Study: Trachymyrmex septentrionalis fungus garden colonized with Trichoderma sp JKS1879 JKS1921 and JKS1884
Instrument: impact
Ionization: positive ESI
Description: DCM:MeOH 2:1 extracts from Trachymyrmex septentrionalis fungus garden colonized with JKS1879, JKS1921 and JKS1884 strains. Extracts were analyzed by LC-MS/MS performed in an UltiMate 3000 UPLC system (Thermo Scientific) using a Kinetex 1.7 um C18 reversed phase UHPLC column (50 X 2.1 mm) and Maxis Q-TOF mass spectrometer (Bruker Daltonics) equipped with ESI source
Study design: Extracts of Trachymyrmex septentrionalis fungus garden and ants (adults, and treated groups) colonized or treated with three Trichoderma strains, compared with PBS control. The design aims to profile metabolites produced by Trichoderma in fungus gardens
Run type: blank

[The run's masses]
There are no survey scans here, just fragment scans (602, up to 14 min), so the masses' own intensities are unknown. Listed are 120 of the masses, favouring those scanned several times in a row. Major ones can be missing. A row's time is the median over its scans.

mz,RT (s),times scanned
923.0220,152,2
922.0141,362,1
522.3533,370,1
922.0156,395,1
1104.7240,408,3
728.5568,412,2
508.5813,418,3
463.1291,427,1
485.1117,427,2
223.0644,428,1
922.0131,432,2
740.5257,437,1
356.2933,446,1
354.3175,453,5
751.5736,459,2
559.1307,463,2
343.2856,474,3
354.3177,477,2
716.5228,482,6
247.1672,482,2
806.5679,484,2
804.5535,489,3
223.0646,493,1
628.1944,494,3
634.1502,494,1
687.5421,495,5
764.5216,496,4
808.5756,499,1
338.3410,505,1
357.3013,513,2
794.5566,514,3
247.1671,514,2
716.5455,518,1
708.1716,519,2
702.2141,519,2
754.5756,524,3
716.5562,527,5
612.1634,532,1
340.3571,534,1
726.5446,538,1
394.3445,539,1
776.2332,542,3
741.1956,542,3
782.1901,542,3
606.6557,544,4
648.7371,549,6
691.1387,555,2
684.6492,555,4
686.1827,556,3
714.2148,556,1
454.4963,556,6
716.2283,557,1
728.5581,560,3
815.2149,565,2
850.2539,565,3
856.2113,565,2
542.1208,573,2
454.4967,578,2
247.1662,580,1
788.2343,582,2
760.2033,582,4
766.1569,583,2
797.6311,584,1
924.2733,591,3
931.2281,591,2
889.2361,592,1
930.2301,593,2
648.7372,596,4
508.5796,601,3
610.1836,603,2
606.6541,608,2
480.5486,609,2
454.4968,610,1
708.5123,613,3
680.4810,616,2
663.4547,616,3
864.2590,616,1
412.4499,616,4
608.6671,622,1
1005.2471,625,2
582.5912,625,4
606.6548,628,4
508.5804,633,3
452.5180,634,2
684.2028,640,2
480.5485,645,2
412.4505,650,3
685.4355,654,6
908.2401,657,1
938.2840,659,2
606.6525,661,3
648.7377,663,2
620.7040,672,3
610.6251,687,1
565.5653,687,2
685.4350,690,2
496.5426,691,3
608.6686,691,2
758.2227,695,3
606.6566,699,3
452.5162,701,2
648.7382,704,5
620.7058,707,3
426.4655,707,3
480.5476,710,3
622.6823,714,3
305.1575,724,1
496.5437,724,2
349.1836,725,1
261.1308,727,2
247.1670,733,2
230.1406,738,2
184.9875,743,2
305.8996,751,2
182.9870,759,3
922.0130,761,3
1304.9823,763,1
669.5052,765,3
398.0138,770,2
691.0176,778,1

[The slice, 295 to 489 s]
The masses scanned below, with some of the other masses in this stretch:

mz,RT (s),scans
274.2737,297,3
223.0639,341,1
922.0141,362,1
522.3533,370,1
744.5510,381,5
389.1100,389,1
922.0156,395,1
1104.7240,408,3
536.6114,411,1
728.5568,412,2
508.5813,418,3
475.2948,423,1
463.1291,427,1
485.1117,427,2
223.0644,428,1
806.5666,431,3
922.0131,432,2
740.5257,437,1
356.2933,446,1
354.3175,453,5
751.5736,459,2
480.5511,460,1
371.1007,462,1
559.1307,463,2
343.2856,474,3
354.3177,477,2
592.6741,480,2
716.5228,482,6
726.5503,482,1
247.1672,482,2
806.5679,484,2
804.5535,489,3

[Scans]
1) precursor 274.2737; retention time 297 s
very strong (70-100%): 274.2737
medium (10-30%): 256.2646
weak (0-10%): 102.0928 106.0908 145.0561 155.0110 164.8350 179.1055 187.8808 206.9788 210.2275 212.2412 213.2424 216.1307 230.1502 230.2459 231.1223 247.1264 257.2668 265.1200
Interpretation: Ion formula probably C16H36NO2+. A better scan would help confirm this.

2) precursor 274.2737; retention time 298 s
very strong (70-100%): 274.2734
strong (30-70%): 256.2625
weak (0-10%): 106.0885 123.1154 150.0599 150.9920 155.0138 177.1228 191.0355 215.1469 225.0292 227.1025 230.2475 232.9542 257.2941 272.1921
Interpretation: Likely formula C16H35NO2 ([M+H]+, ion C16H36NO2+).

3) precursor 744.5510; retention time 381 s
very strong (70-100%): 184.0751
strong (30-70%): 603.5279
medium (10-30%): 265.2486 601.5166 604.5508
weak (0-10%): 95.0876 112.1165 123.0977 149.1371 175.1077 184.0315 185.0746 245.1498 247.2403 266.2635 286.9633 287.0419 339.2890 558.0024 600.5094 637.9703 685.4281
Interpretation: Ion formula probably C41H79NO8P+. (p = 0.84).
Assigned peaks:
  184.0751: C5H15NO4P+
  339.2890: C21H39O3+

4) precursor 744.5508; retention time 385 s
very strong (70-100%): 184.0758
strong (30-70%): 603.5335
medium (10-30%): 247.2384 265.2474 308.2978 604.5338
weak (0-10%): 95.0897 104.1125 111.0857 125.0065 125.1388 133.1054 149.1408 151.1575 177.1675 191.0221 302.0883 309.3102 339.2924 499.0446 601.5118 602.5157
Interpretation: Ion formula C41H79NO8P+; adduct and structure open. (p = 0.99).
Assigned peaks:
  308.2978: C20H38NO+
  339.2924: C21H39O3+
  602.5157: C38H68NO4+
  604.5338: C38H70NO4+

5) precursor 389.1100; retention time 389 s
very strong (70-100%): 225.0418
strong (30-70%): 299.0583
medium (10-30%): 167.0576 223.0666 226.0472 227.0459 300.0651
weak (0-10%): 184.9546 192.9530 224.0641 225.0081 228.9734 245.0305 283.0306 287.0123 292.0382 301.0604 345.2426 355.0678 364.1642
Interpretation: Likely siloxane background ion. (p = 0.76)

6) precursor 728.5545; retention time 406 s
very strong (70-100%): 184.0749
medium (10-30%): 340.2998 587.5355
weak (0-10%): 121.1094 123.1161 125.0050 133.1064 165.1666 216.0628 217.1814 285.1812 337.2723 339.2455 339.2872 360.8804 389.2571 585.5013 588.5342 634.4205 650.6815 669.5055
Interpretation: Ion formula probably C41H79NO7P+. (p = 0.58).
Assigned peaks:
  184.0749: C5H15NO4P+
  216.0628: C5H15NO6P+
  217.1814: C12H25O3+
  340.2998: C24H38N+
  585.5013: C35H70O4P+

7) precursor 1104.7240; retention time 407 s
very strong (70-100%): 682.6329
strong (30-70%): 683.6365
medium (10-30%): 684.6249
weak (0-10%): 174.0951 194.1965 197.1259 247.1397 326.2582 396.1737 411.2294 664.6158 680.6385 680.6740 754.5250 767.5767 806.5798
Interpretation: [M+H]+ of C54H106NO19P; a weak lead is MIPC-D (C24), CCCCCCCCCCCCCCCCCCCCCC(O)C(O)C(=O)NC(COP(=O)(O)OC1C(O)C(O)C(O)C(O)C1OC1OC(CO)C(O)C(O)C1O)C(O)C(O)CCCCCCCCCCCCCC or something close to it. A better scan would help confirm this. (p = 0.51).
Assigned peaks:
  411.2294: C22H36O5P+
  754.5250: C38H77NO11P+
  806.5798: C39H85NO13P+
Structure candidates for C54H106NO19P [M+H]+, most likely first:
  MIPC-D (C24), CCCCCCCCCCCCCCCCCCCCCC(O)C(O)C(=O)NC(COP(=O)(O)OC1C(O)C(O)C(O)C(O)C1OC1OC(CO)C(O)C(O)C1O)C(O)C(O)CCCCCCCCCCCCCC: 15%
  other: 85%

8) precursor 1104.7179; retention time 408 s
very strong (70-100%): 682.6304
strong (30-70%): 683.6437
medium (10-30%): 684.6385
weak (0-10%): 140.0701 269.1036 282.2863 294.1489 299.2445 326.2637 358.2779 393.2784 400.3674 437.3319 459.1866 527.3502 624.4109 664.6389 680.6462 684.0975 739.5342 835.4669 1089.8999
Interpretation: Ion formula probably C54H107NO19P+. (p = 0.58).
Assigned peaks:
  140.0701: C7H10NO2+
  269.1036: C13H17O6+
  358.2779: C23H36NO2+
  682.6304: C42H85NO3P+
Structure candidates for C54H106NO19P [M+H]+, most likely first:
  MIPC-D (C24), CCCCCCCCCCCCCCCCCCCCCC(O)C(O)C(=O)NC(COP(=O)(O)OC1C(O)C(O)C(O)C(O)C1OC1OC(CO)C(O)C(O)C1O)C(O)C(O)CCCCCCCCCCCCCC: 21%
  other: 79%

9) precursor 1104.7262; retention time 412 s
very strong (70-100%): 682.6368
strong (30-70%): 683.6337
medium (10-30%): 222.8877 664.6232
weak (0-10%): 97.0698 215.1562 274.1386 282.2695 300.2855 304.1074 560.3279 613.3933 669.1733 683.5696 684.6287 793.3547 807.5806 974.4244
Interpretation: [M+H]+ of C54H106NO19P; a weak lead is MIPC-D (C24), CCCCCCCCCCCCCCCCCCCCCC(O)C(O)C(=O)NC(COP(=O)(O)OC1C(O)C(O)C(O)C(O)C1OC1OC(CO)C(O)C(O)C1O)C(O)C(O)CCCCCCCCCCCCCC or something close to it. (p = 0.52).
Assigned peaks:
  682.6368: C42H84NO5+
  807.5806: C43H84O11P+
Structure candidates for C54H106NO19P [M+H]+, most likely first:
  MIPC-D (C24), CCCCCCCCCCCCCCCCCCCCCC(O)C(O)C(=O)NC(COP(=O)(O)OC1C(O)C(O)C(O)C(O)C1OC1OC(CO)C(O)C(O)C1O)C(O)C(O)CCCCCCCCCCCCCC: 20%
  other: 80%

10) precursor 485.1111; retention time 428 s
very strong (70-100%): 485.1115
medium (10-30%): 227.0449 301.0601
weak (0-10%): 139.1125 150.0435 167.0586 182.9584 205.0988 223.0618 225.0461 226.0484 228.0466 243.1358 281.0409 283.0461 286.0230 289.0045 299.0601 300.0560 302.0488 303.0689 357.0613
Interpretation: Ion formula C23H21F3N2NaO3S+; adduct and structure open. Another ion of the same compound would help confirm this. (p = 0.90).
Assigned peaks:
  139.1125: C9H15O+
  167.0586: C9H8N2Na+
  223.0618: C9H13F2O2S+
  485.1115: C23H21F3N2NaO3S+ precursor

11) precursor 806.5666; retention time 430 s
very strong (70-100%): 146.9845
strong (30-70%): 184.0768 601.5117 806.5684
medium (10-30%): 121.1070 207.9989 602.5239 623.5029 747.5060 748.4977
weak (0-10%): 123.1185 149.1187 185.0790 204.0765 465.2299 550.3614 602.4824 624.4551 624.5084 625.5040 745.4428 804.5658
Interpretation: Likely formula C46H80NO8P ([M+H]+, ion C46H81NO8P+). (p = 0.78).
Assigned peaks:
  123.1185: C9H15+
  146.9845: C4H4O4P+
  149.1187: C7H17O3+
  184.0768: C12H10NO+
  602.4824: C37H64NO5+
  747.5060: C43H72O8P+ loss of C3H9N
  748.4977: C42H71NO8P+ loss of C4H10

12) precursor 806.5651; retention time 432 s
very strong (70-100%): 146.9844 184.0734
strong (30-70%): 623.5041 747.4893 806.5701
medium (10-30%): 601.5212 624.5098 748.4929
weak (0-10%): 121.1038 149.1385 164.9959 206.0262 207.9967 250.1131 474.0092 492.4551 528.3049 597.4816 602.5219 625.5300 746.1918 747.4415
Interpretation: Ion formula probably C44H82NNaO8P+. (p = 0.74).
Assigned peaks:
  146.9844: C4H4O4P+
  528.3049: C25H48NNaO7P+
  625.5300: C36H75NaO4P+
  806.5701: C44H82NNaO8P+ precursor

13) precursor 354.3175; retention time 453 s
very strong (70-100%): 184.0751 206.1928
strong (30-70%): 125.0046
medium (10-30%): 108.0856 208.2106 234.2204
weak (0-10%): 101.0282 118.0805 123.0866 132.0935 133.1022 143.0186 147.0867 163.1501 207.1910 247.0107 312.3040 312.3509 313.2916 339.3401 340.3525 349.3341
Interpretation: By mass alone: 163.1501 C12H19+, 133.1022 C10H13+.

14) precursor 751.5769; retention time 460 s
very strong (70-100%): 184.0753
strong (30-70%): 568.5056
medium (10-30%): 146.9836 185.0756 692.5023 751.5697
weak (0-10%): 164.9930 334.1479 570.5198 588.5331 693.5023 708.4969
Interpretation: Ion formula probably C41H81N2NaO6P+. A better scan would help confirm this. (p = 0.79).
Assigned peaks:
  146.9836: C2H5NaO4P+
  692.5023: C38H72NNaO6P+ loss of C3H9N
  693.5023: C37H71N2NaO6P+ loss of C4H10
  751.5697: C41H81N2NaO6P+ precursor

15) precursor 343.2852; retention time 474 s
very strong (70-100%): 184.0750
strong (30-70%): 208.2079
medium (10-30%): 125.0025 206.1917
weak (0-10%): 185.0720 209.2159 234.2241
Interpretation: Tentative formulas, best first: C21H35N4+ 0.20.

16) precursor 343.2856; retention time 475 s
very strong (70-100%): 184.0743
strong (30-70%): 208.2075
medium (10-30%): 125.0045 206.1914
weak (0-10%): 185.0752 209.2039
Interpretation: Tentative formulas, best first: C21H35N4+ 0.20.

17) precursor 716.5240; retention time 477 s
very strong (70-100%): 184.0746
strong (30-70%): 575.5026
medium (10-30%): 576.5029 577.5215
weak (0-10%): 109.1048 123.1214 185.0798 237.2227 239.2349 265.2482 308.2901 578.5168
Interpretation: Ion formula C39H75NO8P+; adduct and structure open. A better scan would help confirm this. (p = 0.95).
Assigned peaks:
  184.0746: C5H15NO4P+
  237.2227: C16H29O+
  575.5026: C37H67O4+
  576.5029: C36H66NO4+
  577.5215: C37H69O4+
  578.5168: C36H68NO4+

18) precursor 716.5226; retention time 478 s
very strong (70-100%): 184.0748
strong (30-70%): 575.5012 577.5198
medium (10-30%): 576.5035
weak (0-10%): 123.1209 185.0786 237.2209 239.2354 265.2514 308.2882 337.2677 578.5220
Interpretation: Ion formula C39H75NO8P+; adduct and structure open. (p = 1.00).
Assigned peaks:
  184.0748: C5H15NO4P+
  237.2209: C16H29O+
  577.5198: C37H69O4+

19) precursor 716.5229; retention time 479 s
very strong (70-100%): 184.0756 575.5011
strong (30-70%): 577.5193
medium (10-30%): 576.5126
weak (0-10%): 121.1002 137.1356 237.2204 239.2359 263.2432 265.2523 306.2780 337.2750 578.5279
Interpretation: Ion formula C39H75NO8P+; adduct and structure open. (p = 1.00). Likely class: Glycerophospholipids.
Assigned peaks:
  265.2523: C18H33O+
  337.2750: C21H37O3+
  576.5126: C33H71NO4P+
  577.5193: C37H69O4+

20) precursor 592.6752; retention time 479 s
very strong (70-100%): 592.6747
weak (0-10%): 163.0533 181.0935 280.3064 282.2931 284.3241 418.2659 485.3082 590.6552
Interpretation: Ion formula C41H86N+; adduct and structure open. A better scan would help confirm this.

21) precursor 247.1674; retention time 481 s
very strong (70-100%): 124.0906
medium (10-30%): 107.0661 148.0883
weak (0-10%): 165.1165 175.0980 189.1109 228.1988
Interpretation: Ion formula probably C12H19N6+. The call may need more than this one scan. Much of the strong signal is not assigned to this ion.

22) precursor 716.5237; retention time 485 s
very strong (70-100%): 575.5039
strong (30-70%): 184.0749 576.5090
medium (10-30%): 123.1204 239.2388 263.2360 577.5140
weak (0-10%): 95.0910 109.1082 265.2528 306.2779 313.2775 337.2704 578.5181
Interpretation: Ion formula C39H75NO8P+; adduct and structure open. (p = 1.00).
Assigned peaks:
  184.0749: C5H15NO4P+
  239.2388: C16H31O+
  265.2528: C18H33O+
  575.5039: C37H67O4+

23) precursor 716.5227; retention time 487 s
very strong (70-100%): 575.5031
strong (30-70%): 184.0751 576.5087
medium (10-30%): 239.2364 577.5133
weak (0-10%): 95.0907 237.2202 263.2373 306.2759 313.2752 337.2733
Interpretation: Ion formula C39H75NO8P+; adduct and structure open. (p = 1.00).
Assigned peaks:
  184.0751: C5H15NO4P+
  239.2364: C16H31O+
  263.2373: C18H31O+
  313.2752: C19H37O3+
  337.2733: C21H37O3+
  575.5031: C37H67O4+

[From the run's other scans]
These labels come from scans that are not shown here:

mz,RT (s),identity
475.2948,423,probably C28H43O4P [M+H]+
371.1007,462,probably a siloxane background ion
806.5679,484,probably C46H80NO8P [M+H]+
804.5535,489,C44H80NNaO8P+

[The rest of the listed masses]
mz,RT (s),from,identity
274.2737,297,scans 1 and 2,probably C16H35NO2 [M+H]+
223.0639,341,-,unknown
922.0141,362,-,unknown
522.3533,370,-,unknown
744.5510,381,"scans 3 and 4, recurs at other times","tentatively C41H79NO8P+ (perhaps background, or a peak's tail)"
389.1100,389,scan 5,probably a siloxane background ion
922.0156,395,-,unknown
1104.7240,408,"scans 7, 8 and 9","tentatively MIPC-D (C24) or an isomer, C54H106NO19P [M+H]+"
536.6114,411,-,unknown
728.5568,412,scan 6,tentatively C41H79NO7P+
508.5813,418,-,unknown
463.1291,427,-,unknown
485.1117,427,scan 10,probably C23H21F3N2NaO3S+
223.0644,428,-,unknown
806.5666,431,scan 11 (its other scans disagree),probably C46H80NO8P [M+H]+
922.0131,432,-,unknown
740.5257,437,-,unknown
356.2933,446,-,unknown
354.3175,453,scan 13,unknown
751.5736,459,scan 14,tentatively C41H81N2NaO6P+
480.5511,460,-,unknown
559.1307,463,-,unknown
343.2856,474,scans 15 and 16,unknown
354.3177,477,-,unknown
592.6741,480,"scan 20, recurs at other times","probably C41H86N+ (perhaps background, or a peak's tail)"
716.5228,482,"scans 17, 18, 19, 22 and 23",probably C39H75NO8P+
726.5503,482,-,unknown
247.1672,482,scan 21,tentatively C12H19N6+ (the spectrum may be mixed)